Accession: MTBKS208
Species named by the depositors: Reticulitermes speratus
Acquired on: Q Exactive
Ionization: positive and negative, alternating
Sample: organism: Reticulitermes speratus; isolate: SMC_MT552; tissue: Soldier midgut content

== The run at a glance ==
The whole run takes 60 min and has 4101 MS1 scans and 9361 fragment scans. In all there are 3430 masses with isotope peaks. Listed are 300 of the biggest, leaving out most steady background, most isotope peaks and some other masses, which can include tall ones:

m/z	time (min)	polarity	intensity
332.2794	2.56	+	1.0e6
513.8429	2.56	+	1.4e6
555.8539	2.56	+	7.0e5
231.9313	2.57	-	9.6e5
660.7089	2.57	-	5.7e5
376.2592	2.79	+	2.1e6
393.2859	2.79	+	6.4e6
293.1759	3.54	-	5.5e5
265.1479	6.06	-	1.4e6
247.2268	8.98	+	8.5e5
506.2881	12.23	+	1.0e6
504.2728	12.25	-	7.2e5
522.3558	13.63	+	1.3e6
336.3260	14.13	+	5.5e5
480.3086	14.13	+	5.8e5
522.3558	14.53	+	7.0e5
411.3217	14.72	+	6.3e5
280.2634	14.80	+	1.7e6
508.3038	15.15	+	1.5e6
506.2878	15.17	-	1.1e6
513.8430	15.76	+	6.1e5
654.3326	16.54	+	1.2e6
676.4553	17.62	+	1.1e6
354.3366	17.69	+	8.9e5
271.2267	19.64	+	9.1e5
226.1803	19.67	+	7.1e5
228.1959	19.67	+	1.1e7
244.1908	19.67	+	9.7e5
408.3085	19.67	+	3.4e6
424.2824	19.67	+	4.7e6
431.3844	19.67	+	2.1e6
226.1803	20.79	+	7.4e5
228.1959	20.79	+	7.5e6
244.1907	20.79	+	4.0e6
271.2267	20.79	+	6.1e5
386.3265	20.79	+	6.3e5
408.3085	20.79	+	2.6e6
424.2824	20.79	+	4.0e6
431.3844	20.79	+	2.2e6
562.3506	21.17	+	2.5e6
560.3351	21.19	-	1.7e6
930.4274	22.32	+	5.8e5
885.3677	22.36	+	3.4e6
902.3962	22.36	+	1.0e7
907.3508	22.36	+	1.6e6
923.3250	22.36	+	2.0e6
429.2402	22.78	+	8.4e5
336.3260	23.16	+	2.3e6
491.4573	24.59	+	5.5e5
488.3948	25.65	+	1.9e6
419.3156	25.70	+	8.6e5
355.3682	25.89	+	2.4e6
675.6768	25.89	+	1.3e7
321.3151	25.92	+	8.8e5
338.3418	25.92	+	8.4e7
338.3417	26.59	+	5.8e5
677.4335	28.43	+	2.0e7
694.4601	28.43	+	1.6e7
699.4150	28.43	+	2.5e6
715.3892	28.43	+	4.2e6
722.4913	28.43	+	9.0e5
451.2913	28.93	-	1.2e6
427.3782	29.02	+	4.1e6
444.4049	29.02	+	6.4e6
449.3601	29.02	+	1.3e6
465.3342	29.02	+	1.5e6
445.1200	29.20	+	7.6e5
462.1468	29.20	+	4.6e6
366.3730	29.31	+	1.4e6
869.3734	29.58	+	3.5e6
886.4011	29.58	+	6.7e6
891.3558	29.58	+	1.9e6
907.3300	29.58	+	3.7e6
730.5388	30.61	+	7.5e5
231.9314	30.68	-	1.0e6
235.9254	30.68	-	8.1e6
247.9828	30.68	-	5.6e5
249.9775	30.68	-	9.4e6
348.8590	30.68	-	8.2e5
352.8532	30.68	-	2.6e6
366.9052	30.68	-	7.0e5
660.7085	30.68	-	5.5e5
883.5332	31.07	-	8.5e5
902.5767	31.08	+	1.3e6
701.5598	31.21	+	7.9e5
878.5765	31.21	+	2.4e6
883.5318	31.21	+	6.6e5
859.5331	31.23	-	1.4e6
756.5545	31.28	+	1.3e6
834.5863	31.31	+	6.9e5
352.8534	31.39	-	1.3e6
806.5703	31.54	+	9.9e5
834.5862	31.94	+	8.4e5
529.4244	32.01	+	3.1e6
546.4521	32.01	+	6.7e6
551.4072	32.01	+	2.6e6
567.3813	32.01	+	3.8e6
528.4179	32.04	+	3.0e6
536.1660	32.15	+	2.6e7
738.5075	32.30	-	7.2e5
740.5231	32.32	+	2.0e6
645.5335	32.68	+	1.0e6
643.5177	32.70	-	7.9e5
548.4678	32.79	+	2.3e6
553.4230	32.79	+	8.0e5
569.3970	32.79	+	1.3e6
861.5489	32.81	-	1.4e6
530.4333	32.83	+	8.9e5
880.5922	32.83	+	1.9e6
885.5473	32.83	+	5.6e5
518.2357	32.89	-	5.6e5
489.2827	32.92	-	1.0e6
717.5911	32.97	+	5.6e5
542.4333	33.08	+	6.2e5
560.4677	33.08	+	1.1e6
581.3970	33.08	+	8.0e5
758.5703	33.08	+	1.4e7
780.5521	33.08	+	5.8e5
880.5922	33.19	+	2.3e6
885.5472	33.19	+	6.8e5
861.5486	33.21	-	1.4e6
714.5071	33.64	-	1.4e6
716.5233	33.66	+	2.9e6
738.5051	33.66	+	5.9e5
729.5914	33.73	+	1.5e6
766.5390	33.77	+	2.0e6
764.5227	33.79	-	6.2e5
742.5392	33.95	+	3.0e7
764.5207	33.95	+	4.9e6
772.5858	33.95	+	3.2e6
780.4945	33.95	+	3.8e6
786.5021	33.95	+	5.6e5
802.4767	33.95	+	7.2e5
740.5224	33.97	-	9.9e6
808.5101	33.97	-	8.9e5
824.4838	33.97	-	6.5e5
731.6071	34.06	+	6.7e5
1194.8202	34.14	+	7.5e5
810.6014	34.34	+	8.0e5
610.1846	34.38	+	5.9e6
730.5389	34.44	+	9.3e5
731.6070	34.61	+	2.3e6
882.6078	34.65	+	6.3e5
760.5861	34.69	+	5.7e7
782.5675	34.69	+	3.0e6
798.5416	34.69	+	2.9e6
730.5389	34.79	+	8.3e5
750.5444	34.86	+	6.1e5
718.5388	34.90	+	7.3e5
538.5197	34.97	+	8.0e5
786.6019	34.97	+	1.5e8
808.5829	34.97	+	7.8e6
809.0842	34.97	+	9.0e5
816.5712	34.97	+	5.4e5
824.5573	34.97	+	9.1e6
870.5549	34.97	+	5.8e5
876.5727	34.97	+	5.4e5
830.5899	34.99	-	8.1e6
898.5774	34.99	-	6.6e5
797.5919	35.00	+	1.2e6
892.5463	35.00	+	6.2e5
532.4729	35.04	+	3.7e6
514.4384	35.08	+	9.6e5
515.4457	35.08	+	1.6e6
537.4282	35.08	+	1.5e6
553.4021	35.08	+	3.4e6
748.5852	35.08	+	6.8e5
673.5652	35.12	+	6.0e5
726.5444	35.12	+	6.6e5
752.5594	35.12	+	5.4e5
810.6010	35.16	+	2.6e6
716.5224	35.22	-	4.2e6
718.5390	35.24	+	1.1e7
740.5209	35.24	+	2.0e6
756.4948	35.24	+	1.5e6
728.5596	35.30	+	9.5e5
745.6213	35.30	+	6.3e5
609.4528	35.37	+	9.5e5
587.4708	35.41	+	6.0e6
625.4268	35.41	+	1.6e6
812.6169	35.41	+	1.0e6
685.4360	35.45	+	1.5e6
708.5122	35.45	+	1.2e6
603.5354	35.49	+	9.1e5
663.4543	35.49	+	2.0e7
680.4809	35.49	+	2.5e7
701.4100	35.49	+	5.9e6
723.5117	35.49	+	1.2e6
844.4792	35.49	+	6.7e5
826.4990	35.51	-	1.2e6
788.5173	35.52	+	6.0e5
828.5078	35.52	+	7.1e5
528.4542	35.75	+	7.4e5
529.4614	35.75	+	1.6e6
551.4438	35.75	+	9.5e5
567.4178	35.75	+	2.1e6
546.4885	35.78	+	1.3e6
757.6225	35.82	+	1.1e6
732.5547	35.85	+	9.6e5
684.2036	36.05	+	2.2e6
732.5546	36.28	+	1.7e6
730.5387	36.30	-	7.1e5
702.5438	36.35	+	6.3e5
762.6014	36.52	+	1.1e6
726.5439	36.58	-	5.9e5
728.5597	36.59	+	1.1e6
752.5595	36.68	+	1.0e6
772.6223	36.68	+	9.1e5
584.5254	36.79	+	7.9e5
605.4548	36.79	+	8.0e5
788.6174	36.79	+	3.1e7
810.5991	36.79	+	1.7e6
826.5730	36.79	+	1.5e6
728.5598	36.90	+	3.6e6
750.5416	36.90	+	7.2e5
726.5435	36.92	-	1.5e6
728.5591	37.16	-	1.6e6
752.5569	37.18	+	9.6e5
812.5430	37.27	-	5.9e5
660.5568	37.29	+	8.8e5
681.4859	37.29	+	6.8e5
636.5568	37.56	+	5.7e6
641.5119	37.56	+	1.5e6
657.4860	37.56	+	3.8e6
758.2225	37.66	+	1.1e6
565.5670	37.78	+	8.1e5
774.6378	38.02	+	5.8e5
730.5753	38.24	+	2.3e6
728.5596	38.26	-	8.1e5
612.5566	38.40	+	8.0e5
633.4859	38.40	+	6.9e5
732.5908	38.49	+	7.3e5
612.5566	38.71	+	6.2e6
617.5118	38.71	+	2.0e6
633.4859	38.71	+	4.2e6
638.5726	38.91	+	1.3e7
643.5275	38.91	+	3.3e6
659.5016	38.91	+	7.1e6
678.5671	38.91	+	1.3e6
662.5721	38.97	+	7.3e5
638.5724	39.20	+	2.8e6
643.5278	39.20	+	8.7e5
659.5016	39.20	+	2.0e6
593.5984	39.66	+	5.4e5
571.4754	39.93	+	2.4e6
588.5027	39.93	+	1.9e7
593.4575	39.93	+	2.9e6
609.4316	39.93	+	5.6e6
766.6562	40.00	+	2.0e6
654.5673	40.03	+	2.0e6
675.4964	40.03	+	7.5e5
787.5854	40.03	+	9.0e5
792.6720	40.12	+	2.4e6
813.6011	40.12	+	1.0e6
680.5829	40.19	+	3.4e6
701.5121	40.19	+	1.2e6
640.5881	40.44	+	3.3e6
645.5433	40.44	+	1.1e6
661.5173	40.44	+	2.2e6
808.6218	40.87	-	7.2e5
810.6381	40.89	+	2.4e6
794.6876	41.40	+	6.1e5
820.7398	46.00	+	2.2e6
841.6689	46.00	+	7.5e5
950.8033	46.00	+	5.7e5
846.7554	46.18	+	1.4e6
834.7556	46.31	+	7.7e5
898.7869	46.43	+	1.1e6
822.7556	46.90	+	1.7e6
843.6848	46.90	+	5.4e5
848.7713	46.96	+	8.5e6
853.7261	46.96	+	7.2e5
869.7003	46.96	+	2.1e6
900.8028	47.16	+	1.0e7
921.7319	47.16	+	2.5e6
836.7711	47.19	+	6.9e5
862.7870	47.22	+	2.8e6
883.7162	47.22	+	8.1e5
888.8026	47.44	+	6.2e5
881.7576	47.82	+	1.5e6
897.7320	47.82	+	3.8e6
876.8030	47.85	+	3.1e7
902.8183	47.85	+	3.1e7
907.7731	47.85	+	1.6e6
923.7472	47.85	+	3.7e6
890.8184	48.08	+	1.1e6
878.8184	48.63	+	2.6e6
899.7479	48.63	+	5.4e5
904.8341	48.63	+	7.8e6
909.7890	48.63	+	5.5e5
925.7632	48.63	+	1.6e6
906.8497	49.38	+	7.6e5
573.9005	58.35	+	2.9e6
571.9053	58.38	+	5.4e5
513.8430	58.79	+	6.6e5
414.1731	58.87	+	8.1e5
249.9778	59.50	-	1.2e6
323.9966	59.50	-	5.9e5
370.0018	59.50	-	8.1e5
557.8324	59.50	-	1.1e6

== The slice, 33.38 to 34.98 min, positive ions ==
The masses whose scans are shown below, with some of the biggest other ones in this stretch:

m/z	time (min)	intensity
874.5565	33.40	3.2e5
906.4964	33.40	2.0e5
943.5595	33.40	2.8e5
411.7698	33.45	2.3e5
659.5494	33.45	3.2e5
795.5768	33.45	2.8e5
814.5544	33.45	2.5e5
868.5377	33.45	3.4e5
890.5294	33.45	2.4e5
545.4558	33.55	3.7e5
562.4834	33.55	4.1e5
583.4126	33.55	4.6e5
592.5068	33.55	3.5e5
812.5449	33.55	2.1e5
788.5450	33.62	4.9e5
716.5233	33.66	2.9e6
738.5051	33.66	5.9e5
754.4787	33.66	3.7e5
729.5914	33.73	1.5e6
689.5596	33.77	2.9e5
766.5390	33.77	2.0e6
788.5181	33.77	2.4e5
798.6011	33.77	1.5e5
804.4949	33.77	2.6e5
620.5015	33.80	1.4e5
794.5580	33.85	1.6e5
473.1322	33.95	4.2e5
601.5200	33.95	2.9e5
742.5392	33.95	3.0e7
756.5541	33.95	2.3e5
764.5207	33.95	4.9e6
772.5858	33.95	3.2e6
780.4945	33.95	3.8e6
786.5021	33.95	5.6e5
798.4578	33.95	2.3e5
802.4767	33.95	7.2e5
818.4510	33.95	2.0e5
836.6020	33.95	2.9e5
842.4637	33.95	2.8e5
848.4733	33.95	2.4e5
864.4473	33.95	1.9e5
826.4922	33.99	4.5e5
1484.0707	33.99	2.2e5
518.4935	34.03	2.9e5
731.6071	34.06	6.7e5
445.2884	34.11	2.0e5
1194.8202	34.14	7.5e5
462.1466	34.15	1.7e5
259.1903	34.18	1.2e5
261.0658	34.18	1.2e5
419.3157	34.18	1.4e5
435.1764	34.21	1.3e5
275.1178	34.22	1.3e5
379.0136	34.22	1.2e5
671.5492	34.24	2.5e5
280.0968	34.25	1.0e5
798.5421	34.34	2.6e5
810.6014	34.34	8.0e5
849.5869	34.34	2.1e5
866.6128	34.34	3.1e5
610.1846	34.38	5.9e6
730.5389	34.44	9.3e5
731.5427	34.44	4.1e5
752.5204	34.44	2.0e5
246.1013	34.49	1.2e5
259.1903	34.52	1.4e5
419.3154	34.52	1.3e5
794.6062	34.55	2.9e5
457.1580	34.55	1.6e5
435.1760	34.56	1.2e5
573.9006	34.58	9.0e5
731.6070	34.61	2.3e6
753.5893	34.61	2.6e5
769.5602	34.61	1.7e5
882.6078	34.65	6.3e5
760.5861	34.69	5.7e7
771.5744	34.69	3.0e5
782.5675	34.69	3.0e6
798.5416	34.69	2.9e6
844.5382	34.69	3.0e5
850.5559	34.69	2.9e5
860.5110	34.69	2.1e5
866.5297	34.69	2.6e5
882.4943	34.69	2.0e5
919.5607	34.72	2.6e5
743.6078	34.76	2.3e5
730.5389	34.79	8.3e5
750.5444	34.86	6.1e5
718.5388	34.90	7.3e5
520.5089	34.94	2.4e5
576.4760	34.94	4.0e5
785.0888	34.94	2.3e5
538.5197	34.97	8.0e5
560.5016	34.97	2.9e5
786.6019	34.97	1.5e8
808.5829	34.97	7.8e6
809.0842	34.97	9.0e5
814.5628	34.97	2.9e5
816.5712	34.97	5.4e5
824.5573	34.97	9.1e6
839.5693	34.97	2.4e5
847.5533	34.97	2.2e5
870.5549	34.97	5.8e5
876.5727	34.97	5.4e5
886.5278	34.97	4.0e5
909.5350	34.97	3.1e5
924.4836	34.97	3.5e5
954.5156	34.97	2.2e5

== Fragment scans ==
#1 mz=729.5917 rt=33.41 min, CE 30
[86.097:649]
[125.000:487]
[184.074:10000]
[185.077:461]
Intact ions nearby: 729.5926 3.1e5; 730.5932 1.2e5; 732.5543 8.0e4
Lipid: SM 36:2;O2 (C41H81N2O6P, [M+H]+).
Peak formulas, by exact mass: 86.097 = C5H12N+; 125.000 = C2H6O4P+; 184.074 = C5H15NO4P+

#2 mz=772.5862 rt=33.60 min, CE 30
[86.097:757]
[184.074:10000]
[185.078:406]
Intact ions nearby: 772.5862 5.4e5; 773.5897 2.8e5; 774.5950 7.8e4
Composition C43H83NO8P+; not identified further. Class: Glycerophospholipids.
Peak formulas, by exact mass: 86.097 = C5H12N+; 184.074 = C5H15NO4P+

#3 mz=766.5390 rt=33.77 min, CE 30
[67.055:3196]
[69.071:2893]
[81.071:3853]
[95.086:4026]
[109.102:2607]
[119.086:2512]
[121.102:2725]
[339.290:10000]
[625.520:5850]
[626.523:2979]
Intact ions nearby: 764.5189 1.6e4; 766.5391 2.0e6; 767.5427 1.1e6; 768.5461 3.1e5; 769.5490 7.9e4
Lipid: PE 38:5 (C43H76NO8P, [M+H]+).
Peak formulas, by exact mass: 67.055 = C5H7+; 69.071 = C5H9+; 81.071 = C6H9+; 95.086 = C7H11+; 109.102 = C8H13+; 119.086 = C9H11+; 121.102 = C9H13+; 339.290 = C21H39O3+; 625.520 = C41H69O4+ (loss of C2H8NO4P)

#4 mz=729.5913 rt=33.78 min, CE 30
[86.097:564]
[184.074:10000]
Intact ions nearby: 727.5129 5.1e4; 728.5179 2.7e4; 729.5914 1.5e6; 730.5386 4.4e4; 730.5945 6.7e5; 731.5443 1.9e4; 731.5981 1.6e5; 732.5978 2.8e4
sphingomyelin; SM 36:2;O2; C41H81N2O6P; [M+H]+.
Peak formulas, by exact mass: 86.097 = C5H12N+; 184.074 = C5H15NO4P+

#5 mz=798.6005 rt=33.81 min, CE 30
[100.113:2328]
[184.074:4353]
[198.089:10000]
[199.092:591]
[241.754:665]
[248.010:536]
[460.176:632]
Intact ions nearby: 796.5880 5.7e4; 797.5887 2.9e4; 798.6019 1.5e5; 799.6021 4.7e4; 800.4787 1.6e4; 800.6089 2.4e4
Tentative composition C45H85NO8P+.
Peak formulas, by exact mass: 100.113 = C6H14N+; 184.074 = C5H15NO4P+; 198.089 = C6H17NO4P+

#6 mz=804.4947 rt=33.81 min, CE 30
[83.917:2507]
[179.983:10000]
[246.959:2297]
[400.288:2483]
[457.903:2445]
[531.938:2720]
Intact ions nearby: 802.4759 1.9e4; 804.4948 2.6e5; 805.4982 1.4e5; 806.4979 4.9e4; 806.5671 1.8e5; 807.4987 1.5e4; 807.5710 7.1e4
Appears at about the same time as scan 3, and the two masses fit one molecule, C43H76NO8P, as [M+H]+ there and [M+K]+ here. Lipid PE 38:5 (C43H76NO8P, [M+K]+); chains and positions are not fixed. This ion alone may not settle the call.
Peak formulas, by exact mass: 179.983 = C2H8KNO4P+

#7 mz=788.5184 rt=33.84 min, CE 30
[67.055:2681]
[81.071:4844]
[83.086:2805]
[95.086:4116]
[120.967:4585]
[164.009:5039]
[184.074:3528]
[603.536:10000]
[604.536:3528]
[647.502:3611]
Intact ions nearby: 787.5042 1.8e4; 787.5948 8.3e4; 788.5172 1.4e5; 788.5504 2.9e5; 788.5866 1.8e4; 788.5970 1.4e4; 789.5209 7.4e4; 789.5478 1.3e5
Appears at about the same time as scan 3, and the two masses fit one molecule, C43H76NO8P, as [M+H]+ there and [M+Na]+ here. The ion is then C43H76NNaO8P+.
Peak formulas, by exact mass: 67.055 = C5H7+; 81.071 = C6H9+; 83.086 = C6H11+; 95.086 = C7H11+; 164.009 = C2H8NNaO4P+; 647.502 = C41H68NaO4+ (loss of C2H8NO4P)

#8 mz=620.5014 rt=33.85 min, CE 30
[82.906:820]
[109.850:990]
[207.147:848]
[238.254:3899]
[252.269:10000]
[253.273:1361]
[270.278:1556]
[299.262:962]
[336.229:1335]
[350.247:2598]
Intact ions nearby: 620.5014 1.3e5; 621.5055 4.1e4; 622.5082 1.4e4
Probably CerP 34:0;O2, C34H70NO6P, as [M+H]+.
Peak formulas, by exact mass: 238.254 = C16H32N+; 252.269 = C17H34N+; 350.247 = C17H37NO4P+

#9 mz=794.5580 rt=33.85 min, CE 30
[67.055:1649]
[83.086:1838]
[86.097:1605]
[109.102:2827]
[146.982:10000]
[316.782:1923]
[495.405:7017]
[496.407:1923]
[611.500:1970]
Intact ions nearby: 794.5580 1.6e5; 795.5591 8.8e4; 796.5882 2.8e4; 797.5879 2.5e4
No annotation.

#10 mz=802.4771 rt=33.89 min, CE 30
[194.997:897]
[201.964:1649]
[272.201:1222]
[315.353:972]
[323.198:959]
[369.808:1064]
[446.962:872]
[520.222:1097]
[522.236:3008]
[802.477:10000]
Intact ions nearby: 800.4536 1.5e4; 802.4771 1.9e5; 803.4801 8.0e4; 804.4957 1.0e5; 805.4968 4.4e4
Tentative composition C41H75KNNaO8P+. This ion alone may not settle the call.
Peak formulas, by exact mass: 520.222 = C23H41KNNaO6P+; 522.236 = C23H43KNNaO6P+; 802.477 = precursor

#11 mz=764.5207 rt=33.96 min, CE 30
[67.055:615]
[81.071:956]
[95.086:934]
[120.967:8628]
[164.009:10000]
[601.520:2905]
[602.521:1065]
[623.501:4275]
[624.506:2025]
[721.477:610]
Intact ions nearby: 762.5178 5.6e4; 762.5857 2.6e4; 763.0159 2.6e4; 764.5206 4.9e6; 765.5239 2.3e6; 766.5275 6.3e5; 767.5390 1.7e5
Likely formula C41H76NO8P ([M+Na]+, ion C41H76NNaO8P+).
Peak formulas, by exact mass: 67.055 = C5H7+; 81.071 = C6H9+; 95.086 = C7H11+; 164.009 = C2H8NNaO4P+; 623.501 = C39H68NaO4+ (loss of C2H8NO4P)

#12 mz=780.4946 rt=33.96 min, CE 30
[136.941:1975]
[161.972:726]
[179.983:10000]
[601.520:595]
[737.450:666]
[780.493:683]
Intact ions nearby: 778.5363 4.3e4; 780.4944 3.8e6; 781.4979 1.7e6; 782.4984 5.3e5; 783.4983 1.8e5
Appears at about the same time as scan 11, and the two masses fit one molecule, C41H76NO8P, as [M+Na]+ there and [M+K]+ here. Probably PE 36:3, C41H76NO8P, as [M+K]+. This ion alone may not settle the call.
Peak formulas, by exact mass: 161.972 = C2H6KNO3P+; 179.983 = C2H8KNO4P+; 601.520 = C39H69O4+ (loss of C2H7KNO4P); 780.493 = precursor

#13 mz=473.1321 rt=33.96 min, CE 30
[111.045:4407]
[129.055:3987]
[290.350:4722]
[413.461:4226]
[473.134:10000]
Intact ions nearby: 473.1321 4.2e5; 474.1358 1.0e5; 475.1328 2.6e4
Composition C21H26KN2O8+; not identified further. This ion alone may not settle the call.

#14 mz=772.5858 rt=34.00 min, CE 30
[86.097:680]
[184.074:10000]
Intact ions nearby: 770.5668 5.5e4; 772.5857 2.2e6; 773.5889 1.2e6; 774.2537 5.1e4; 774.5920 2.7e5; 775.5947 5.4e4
Composition C43H83NO8P+; not identified further. Class: Glycerophospholipids.
Peak formulas, by exact mass: 86.097 = C5H12N+; 184.074 = C5H15NO4P+

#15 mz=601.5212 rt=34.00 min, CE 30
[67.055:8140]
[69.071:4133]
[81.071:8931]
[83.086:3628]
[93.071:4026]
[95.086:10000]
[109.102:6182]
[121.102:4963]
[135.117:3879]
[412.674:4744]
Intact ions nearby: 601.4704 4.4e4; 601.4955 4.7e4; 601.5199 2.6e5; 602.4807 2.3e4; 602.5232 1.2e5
Comes out with scan 11, whose fragments include this mass, so it may be a piece broken off in the ion source. Without that clue: Likely formula C39H70O5 ([M+H-H2O]+, ion C39H69O4+). Class: Glycerolipids.
Peak formulas, by exact mass: 67.055 = C5H7+; 69.071 = C5H9+; 81.071 = C6H9+; 83.086 = C6H11+; 93.071 = C7H9+; 95.086 = C7H11+; 109.102 = C8H13+; 121.102 = C9H13+; 135.117 = C10H15+

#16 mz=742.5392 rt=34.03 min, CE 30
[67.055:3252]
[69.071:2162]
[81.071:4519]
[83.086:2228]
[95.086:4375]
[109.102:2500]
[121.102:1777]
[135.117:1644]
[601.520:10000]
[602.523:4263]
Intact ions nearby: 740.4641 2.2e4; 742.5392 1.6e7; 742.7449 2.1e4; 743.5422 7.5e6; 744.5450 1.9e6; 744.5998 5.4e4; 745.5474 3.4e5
Elutes with scan 12, and the two masses fit one molecule, C41H76NO8P, as [M+K]+ there and [M+H]+ here. Level 3: PE 36:3 | C41H76NO8P | [M+H]+.
Peak formulas, by exact mass: 67.055 = C5H7+; 69.071 = C5H9+; 81.071 = C6H9+; 83.086 = C6H11+; 95.086 = C7H11+; 109.102 = C8H13+; 121.102 = C9H13+; 135.117 = C10H15+; 601.520 = C39H69O4+ (loss of C2H8NO4P)

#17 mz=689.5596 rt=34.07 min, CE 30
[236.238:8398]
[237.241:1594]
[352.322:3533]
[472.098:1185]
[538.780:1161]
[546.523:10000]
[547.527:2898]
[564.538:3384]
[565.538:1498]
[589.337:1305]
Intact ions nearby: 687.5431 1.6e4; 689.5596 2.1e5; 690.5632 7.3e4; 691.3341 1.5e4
Tentative composition C38H78N2O6P+.

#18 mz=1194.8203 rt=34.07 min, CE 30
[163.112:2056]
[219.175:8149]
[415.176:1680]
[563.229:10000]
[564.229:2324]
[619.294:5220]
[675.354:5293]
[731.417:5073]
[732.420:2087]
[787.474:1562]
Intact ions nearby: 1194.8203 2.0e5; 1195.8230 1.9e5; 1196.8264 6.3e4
Tentative composition C73H112NO12+.
Peak formulas, by exact mass: 163.112 = C11H15O+; 219.175 = C15H23O+; 415.176 = C23H27O7+; 675.354 = C40H51O9+; 731.417 = C44H59O9+

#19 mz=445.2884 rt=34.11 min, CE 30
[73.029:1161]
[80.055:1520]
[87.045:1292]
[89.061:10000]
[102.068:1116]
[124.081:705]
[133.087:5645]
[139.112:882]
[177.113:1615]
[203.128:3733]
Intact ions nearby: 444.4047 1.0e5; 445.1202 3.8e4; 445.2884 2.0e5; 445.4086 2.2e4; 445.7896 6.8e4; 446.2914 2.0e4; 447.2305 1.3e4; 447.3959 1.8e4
Not annotated.

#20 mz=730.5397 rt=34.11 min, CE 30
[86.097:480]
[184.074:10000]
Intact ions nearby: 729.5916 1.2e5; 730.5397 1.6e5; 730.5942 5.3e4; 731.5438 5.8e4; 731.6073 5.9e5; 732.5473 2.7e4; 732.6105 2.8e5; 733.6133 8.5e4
Level 3: PC 32:2 | C40H76NO8P | [M+H]+.
Peak formulas, by exact mass: 86.097 = C5H12N+; 184.074 = C5H15NO4P+

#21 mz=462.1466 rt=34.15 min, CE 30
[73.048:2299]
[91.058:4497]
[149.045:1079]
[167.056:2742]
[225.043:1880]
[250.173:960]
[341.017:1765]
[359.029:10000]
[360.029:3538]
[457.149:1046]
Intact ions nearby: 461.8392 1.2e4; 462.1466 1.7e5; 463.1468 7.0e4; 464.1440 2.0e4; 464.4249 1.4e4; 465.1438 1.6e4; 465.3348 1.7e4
Reads as siloxane background ion.

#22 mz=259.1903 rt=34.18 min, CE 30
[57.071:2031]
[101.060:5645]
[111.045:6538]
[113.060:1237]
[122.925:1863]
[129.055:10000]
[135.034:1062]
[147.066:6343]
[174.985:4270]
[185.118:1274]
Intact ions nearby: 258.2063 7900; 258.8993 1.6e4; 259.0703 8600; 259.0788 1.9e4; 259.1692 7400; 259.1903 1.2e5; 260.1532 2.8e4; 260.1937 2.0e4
Tentatively dibutyladipate, CCCCOC(=O)CCCCC(=O)OCCCC (C14H26O4, [M+H]+).
Peak formulas, by exact mass: 57.071 = C4H9+; 101.060 = C5H9O2+ (loss of C9H18O2); 111.045 = C6H7O2+; 113.060 = C6H9O2+ (loss of C8H18O2); 129.055 = C6H9O3+ (loss of C8H18O); 147.066 = C6H11O4+ (loss of C8H16); 185.118 = C10H17O3+ (loss of C4H10O)
Candidates for C14H26O4 [M+H]+, with the chance of each: dibutyladipate, CCCCOC(=O)CCCCC(=O)OCCCC 0.55; Diisobutyl adipate, CC(C)COC(=O)CCCCC(=O)OCC(C)C 0.19; none of these 0.26

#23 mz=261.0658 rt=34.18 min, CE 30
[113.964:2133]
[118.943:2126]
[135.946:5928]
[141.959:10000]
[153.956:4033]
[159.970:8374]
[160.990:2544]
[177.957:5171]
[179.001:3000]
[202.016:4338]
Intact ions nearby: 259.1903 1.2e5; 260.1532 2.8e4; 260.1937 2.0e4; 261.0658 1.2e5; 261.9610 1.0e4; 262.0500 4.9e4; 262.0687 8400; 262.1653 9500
Likely iron adduct ion: FeC9H19NO4+.

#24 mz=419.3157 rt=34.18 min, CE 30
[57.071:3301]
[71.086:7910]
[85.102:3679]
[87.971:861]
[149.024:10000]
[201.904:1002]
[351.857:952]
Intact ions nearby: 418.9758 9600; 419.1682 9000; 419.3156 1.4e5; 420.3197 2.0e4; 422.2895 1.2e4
Likely formula C26H42O4 ([M+H]+, ion C26H43O4+). Class: Benzene and substituted derivatives.
Peak formulas, by exact mass: 57.071 = C4H9+; 71.086 = C5H11+; 85.102 = C6H13+; 149.024 = C8H5O3+

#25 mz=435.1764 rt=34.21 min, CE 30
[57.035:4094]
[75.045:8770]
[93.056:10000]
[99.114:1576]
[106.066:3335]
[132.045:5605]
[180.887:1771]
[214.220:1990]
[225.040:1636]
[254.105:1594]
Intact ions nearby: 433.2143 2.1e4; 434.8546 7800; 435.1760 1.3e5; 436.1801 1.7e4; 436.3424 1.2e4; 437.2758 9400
Tentative composition C21H27N2O8+.
Peak formulas, by exact mass: 57.035 = C3H5O+; 75.045 = C3H7O2+; 93.056 = C3H9O3+; 106.066 = C7H8N+; 132.045 = C8H6NO+; 225.040 = C10H9O6+; 254.105 = C15H14N2O2+•
Candidates for C21H26N2O8 [M+H]+, with the chance of each: O=C(Nc1ccc(Cc2ccc(NC(=O)OCC(O)CO)cc2)cc1)OCC(O)CO (in silico) 0.18; none of these 0.82

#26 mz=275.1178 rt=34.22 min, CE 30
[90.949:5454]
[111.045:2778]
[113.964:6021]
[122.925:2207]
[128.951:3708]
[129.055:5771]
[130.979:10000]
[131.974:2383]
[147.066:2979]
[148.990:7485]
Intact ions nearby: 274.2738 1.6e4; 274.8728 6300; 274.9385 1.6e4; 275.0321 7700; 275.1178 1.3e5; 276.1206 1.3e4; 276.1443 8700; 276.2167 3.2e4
Likely iron adduct ion: FeC11H25NO3+.

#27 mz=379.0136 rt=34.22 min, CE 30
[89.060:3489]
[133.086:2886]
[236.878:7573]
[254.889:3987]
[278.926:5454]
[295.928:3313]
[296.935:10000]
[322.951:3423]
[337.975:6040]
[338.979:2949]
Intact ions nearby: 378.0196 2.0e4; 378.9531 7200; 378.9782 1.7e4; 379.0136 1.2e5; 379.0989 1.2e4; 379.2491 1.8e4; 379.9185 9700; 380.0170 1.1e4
Reads as inorganic or metal-containing ion.

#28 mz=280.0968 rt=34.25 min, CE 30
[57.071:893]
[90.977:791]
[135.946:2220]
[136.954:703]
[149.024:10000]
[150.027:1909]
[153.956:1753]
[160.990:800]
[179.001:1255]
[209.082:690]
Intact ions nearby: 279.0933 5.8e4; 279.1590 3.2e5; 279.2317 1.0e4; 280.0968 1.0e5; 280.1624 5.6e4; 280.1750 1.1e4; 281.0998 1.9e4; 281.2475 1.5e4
Formula candidates: C17H14NO3+, score 0.49.

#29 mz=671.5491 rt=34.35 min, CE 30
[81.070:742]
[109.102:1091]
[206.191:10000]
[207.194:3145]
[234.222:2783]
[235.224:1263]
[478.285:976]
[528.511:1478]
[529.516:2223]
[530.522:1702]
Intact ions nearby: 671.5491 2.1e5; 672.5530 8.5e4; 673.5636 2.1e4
Unknown.

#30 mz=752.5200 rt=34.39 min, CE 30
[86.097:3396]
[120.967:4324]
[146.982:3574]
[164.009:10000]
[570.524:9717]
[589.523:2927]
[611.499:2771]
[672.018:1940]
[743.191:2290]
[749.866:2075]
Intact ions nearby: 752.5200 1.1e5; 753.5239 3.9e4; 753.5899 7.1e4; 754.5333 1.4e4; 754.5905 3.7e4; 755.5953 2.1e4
This mass peaks at the same time as that of scan 20, and together they fit one molecule, C40H76NO8P, as [M+H]+ there and [M+Na]+ here. That would make the ion C40H76NNaO8P+.
Peak formulas, by exact mass: 86.097 = C5H12N+; 146.982 = C2H5NaO4P+; 164.009 = C2H8NNaO4P+; 570.524 = C36H69NNaO2+ (loss of C4H7O6P)

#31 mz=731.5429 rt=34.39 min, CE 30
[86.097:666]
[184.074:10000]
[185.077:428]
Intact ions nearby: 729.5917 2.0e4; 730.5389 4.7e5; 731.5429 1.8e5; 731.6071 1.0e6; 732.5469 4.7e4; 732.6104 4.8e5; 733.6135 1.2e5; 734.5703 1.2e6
Tentative composition C40H77NO8P+. The spectrum may be mixed.

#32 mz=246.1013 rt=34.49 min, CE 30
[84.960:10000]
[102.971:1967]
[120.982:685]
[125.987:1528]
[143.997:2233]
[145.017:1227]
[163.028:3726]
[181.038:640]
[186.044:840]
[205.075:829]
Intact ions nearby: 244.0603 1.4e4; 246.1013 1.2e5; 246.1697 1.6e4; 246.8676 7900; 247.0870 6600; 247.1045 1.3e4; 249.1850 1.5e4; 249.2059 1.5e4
Likely calcium adduct ion: CaC9H20NO4+.

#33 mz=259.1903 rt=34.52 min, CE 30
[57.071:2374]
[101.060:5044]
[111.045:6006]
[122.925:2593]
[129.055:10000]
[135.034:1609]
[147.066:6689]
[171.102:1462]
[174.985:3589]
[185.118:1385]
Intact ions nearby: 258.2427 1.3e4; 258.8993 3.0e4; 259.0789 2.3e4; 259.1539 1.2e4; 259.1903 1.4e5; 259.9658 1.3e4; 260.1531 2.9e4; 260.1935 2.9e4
Tentatively dibutyladipate, CCCCOC(=O)CCCCC(=O)OCCCC (C14H26O4, [M+H]+). Class: Fatty Acyls.
Peak formulas, by exact mass: 57.071 = C4H9+; 101.060 = C5H9O2+ (loss of C9H18O2); 111.045 = C6H7O2+; 129.055 = C6H9O3+ (loss of C8H18O); 147.066 = C6H11O4+ (loss of C8H16); 171.102 = C9H15O3+ (loss of C5H12O); 185.118 = C10H17O3+ (loss of C4H10O)
Candidates for C14H26O4 [M+H]+, with the chance of each: dibutyladipate, CCCCOC(=O)CCCCC(=O)OCCCC 0.55; Diisobutyl adipate, CC(C)COC(=O)CCCCC(=O)OCC(C)C 0.19; none of these 0.26

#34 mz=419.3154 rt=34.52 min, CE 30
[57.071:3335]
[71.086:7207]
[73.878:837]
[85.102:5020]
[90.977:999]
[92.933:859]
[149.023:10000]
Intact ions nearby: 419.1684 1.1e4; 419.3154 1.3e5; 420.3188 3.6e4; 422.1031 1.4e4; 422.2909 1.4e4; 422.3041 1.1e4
Likely formula C26H42O4 ([M+H]+, ion C26H43O4+).
Peak formulas, by exact mass: 57.071 = C4H9+; 71.086 = C5H11+; 85.102 = C6H13+; 149.023 = C8H5O3+

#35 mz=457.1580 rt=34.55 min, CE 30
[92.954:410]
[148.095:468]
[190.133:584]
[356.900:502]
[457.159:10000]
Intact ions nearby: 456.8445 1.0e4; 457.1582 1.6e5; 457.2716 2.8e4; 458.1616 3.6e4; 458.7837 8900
Composition C21H26N2NaO8+; not identified further. This ion alone may not settle the call.

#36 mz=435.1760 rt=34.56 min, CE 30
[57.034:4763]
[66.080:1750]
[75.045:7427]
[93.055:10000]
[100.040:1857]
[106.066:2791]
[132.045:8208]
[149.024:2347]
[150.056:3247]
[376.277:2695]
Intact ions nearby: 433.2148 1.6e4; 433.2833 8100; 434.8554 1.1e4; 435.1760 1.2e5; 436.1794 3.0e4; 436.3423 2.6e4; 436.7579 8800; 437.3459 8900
Tentative composition C21H27N2O8+.
Peak formulas, by exact mass: 57.034 = C3H5O+; 75.045 = C3H7O2+; 93.055 = C3H9O3+; 100.040 = C4H6NO2+; 106.066 = C7H8N+; 132.045 = C8H6NO+; 149.024 = C8H5O3+; 150.056 = C8H8NO2+
Candidates for C21H26N2O8 [M+H]+, with the chance of each: O=C(Nc1ccc(Cc2ccc(NC(=O)OCC(O)CO)cc2)cc1)OCC(O)CO (in silico) 0.18; none of these 0.82

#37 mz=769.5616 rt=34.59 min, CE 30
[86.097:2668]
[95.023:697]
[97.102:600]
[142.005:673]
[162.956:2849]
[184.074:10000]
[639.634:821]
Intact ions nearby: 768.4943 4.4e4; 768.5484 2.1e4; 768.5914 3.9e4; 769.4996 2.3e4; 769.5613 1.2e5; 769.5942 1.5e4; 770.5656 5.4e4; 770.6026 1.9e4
Probably SM 36:1;O2, C41H83N2O6P, as [M+K]+. This ion alone may not settle the call.
Peak formulas, by exact mass: 86.097 = C5H12N+; 97.102 = C7H13+; 162.956 = C2H5KO4P+

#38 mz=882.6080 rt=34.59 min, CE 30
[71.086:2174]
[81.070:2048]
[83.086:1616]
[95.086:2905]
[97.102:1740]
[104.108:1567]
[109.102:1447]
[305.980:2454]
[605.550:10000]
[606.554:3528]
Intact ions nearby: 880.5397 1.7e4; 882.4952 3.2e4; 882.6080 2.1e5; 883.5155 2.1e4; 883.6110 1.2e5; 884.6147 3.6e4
Tentative composition C45H89NO13P+. Class: Glycerophospholipids.
Peak formulas, by exact mass: 71.086 = C5H11+; 81.070 = C6H9+; 83.086 = C6H11+; 95.086 = C7H11+; 97.102 = C7H13+; 109.102 = C8H13+

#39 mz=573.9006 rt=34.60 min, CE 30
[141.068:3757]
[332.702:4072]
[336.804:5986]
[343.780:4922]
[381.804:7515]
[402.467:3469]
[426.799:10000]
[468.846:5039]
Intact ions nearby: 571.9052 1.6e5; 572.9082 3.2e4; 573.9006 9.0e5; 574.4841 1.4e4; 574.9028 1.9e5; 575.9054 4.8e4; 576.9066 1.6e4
Reads as inorganic or metal-containing ion.

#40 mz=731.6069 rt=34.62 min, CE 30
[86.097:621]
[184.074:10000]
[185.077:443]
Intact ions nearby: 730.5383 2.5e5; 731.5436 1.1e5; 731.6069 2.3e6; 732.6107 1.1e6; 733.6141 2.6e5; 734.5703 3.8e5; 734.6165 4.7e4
Appears at about the same time as scan 37, and together they fit one molecule, C41H83N2O6P, as [M+K]+ there and [M+H]+ here. Level 3: SM 36:1;O2 | C41H83N2O6P | [M+H]+.
Peak formulas, by exact mass: 86.097 = C5H12N+; 184.074 = C5H15NO4P+

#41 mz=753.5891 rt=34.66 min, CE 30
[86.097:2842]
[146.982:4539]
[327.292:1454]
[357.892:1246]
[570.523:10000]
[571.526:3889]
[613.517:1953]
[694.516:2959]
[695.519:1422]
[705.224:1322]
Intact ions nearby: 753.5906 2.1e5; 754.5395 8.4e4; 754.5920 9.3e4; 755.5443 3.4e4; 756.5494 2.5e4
Probably SM 36:1;O2, C41H83N2O6P, as [M+Na]+. This ion alone may not settle the call.
Peak formulas, by exact mass: 86.097 = C5H12N+; 146.982 = C2H5NaO4P+; 570.523 = C36H69NNaO2+ (loss of C5H14NO4P); 694.516 = C38H74NNaO6P+ (loss of C3H9N)

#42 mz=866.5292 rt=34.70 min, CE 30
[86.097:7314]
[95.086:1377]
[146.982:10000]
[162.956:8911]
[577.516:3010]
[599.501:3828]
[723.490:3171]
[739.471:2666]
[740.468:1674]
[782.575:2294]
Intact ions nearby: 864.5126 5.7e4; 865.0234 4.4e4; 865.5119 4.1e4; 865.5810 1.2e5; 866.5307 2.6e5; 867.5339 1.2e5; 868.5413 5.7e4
Tentative composition C43H83KNNaO10P+. This ion alone may not settle the call.
Peak formulas, by exact mass: 86.097 = C5H12N+; 95.086 = C7H11+; 146.982 = C2H5NaO4P+; 739.471 = C39H73KO8P+ (loss of C4H10NNaO2)

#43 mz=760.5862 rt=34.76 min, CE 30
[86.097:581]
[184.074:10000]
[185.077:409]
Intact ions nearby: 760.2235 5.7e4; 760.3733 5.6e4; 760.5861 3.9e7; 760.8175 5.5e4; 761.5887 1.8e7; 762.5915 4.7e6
Lipid: PC 34:1 (C42H82NO8P, [M+H]+).
Peak formulas, by exact mass: 86.097 = C5H12N+; 184.074 = C5H15NO4P+

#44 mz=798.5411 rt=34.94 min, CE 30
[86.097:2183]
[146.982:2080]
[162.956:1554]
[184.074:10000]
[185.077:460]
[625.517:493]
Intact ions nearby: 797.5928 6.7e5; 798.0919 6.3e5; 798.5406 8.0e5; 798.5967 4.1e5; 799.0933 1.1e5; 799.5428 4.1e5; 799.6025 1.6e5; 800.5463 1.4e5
Elutes with scan 43, and together they fit one molecule, C42H82NO8P, as [M+H]+ there and [M+K]+ here. That would make the ion C42H82KNO8P+.
Peak formulas, by exact mass: 86.097 = C5H12N+; 162.956 = C2H5KO4P+

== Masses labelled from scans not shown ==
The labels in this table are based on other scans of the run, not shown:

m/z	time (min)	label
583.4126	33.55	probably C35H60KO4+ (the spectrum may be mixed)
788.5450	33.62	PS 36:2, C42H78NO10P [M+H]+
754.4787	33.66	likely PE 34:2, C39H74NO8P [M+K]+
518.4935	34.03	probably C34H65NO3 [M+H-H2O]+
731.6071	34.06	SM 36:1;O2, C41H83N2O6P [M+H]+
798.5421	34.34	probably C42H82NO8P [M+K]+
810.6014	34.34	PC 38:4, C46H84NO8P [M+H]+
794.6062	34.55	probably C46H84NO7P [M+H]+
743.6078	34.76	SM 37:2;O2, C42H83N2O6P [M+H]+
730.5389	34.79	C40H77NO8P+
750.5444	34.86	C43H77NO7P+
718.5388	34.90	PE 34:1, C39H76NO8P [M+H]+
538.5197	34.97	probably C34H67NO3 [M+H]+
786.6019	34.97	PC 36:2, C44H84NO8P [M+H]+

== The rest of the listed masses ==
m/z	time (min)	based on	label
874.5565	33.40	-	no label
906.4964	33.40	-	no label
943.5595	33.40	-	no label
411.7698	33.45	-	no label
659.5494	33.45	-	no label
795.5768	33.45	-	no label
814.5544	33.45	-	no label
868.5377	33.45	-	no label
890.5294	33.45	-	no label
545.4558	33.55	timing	probably [M+H]+ of the molecule that gives 583.4126 (C35H60O4)
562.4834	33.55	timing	probably [M+NH4]+ of the molecule that gives 583.4126 (C35H60O4)
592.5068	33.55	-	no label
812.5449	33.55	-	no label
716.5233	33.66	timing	probably [M+H]+ of the molecule that gives 754.4787 (likely PE 34:2)
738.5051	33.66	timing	probably [M+Na]+ of the molecule that gives 754.4787 (likely PE 34:2)
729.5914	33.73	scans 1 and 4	SM 36:2;O2, C41H81N2O6P [M+H]+
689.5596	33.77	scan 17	tentatively C38H78N2O6P+
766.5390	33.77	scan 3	PE 38:5, C43H76NO8P [M+H]+
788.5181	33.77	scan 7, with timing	probably [M+Na]+ of the molecule that gives 766.5390 (PE 38:5)
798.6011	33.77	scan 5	tentatively C45H85NO8P+
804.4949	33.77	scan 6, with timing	probably [M+K]+ of the molecule that gives 766.5390 (PE 38:5)
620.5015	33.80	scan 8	likely CerP 34:0;O2, C34H70NO6P [M+H]+
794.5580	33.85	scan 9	no label
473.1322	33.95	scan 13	probably C21H26KN2O8+
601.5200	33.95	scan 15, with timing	C39H69O4+, probably an in-source fragment of the molecule that gives 742.5392 (PE 36:3)
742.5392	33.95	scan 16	PE 36:3, C41H76NO8P [M+H]+
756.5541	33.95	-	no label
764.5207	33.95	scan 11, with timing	probably [M+Na]+ of the molecule that gives 742.5392 (PE 36:3)
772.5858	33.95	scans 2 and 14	C43H83NO8P+
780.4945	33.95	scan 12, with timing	probably [M+K]+ of the molecule that gives 742.5392 (PE 36:3)
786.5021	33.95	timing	probably [M+2Na-H]+ of the molecule that gives 742.5392 (PE 36:3)
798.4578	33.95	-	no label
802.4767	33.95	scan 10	tentatively C41H75KNNaO8P+
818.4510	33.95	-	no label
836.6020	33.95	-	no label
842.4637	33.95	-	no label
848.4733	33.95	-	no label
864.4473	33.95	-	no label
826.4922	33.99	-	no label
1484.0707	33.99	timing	probably [2M+H]+ of the molecule that gives 742.5392 (PE 36:3)
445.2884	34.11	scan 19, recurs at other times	no label (perhaps background, or a peak's tail)
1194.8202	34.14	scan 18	tentatively C73H112NO12+
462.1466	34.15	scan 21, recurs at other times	probably a siloxane background ion (perhaps background, or a peak's tail)
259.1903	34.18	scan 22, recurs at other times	tentatively dibutyladipate, C14H26O4 [M+H]+, usually a lab contaminant (perhaps background, or a peak's tail)
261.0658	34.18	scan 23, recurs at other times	probably an iron adduct ion (perhaps background, or a peak's tail)
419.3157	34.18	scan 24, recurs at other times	probably C26H42O4 [M+H]+ (perhaps background, or a peak's tail)
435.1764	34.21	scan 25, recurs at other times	tentatively C21H27N2O8+ (perhaps background, or a peak's tail)
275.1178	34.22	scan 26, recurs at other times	probably an iron adduct ion (perhaps background, or a peak's tail)
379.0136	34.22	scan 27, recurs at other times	probably an inorganic or metal-containing ion (perhaps background, or a peak's tail)
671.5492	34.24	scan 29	no label
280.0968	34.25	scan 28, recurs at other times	no label (perhaps background, or a peak's tail)
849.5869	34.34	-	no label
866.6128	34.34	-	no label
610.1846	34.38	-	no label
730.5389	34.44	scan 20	PC 32:2, C40H76NO8P [M+H]+
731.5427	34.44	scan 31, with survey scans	probably an isotope peak of 730.5389
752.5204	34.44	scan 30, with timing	probably [M+Na]+ of the molecule that gives 730.5389 (PC 32:2)
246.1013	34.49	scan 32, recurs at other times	probably a calcium adduct ion (perhaps background, or a peak's tail)
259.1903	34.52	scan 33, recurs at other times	tentatively dibutyladipate, C14H26O4 [M+H]+, usually a lab contaminant (perhaps background, or a peak's tail)
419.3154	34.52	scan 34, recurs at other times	probably C26H42O4 [M+H]+ (perhaps background, or a peak's tail)
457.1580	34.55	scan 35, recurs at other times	probably C21H26N2NaO8+ (perhaps background, or a peak's tail)
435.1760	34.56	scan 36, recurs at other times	tentatively C21H27N2O8+ (perhaps background, or a peak's tail)
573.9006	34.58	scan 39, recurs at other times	probably an inorganic or metal-containing ion (perhaps background, or a peak's tail)
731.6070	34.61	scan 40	SM 36:1;O2, C41H83N2O6P [M+H]+
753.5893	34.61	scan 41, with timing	probably [M+Na]+ of the molecule that gives 731.6070 (SM 36:1;O2)
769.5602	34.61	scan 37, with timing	probably [M+K]+ of the molecule that gives 731.6070 (SM 36:1;O2)
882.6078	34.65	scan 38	tentatively C45H89NO13P+
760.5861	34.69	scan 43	PC 34:1, C42H82NO8P [M+H]+
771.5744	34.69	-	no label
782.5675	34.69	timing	probably [M+Na]+ of the molecule that gives 760.5861 (PC 34:1)
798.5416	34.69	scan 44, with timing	probably [M+K]+ of the molecule that gives 760.5861 (PC 34:1)
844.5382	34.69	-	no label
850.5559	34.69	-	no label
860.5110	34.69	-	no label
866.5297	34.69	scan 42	tentatively C43H83KNNaO10P+
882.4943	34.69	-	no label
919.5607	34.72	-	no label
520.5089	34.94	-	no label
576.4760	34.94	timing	probably [M+K]+ of the molecule that gives 538.5197 (C34H67NO3)
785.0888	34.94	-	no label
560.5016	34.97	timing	probably [M+Na]+ of the molecule that gives 538.5197 (C34H67NO3)
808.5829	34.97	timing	probably [M+Na]+ of the molecule that gives 786.6019 (PC 36:2)
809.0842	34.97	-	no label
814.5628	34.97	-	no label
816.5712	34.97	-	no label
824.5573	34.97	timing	probably [M+K]+ of the molecule that gives 786.6019 (PC 36:2)
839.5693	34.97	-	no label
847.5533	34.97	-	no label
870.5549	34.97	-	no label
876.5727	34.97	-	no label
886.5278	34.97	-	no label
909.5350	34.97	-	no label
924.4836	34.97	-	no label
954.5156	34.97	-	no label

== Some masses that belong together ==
- At 33.55 min, 3 masses probably come from one molecule, C35H60O4: 583.4126 [M+K]+, 545.4558 [M+H]+ and 562.4834 [M+NH4]+.
- At 33.66 min, 3 masses probably come from one molecule, likely PE 34:2 (C39H74NO8P): 754.4787 [M+K]+, 716.5233 [M+H]+ and 738.5051 [M+Na]+.
- At 33.77 min, 3 masses probably come from one molecule, PE 38:5 (C43H76NO8P): 766.5390 [M+H]+, 788.5181 [M+Na]+ and 804.4949 [M+K]+.
- At 33.95 min, 6 masses probably come from one molecule, PE 36:3 (C41H76NO8P): 742.5392 [M+H]+, 764.5207 [M+Na]+, 780.4945 [M+K]+, 786.5021 [M+2Na-H]+, 1484.0707 [2M+H]+ and 601.5200 fragment.
- At 34.44 min, 2 masses probably come from one molecule, PC 32:2 (C40H76NO8P): 730.5389 [M+H]+ and 752.5204 [M+Na]+.
- At 34.61 min, 3 masses probably come from one molecule, SM 36:1;O2 (C41H83N2O6P): 731.6070 [M+H]+, 753.5893 [M+Na]+ and 769.5602 [M+K]+.
- At 34.69 min, 3 masses probably come from one molecule, PC 34:1 (C42H82NO8P): 760.5861 [M+H]+, 782.5675 [M+Na]+ and 798.5416 [M+K]+.
- At 34.97 min, 3 masses probably come from one molecule, PC 36:2 (C44H84NO8P): 786.6019 [M+H]+, 808.5829 [M+Na]+ and 824.5573 [M+K]+.
- At 34.97 min, 3 masses probably come from one molecule, C34H67NO3: 538.5197 [M+H]+, 560.5016 [M+Na]+ and 576.4760 [M+K]+.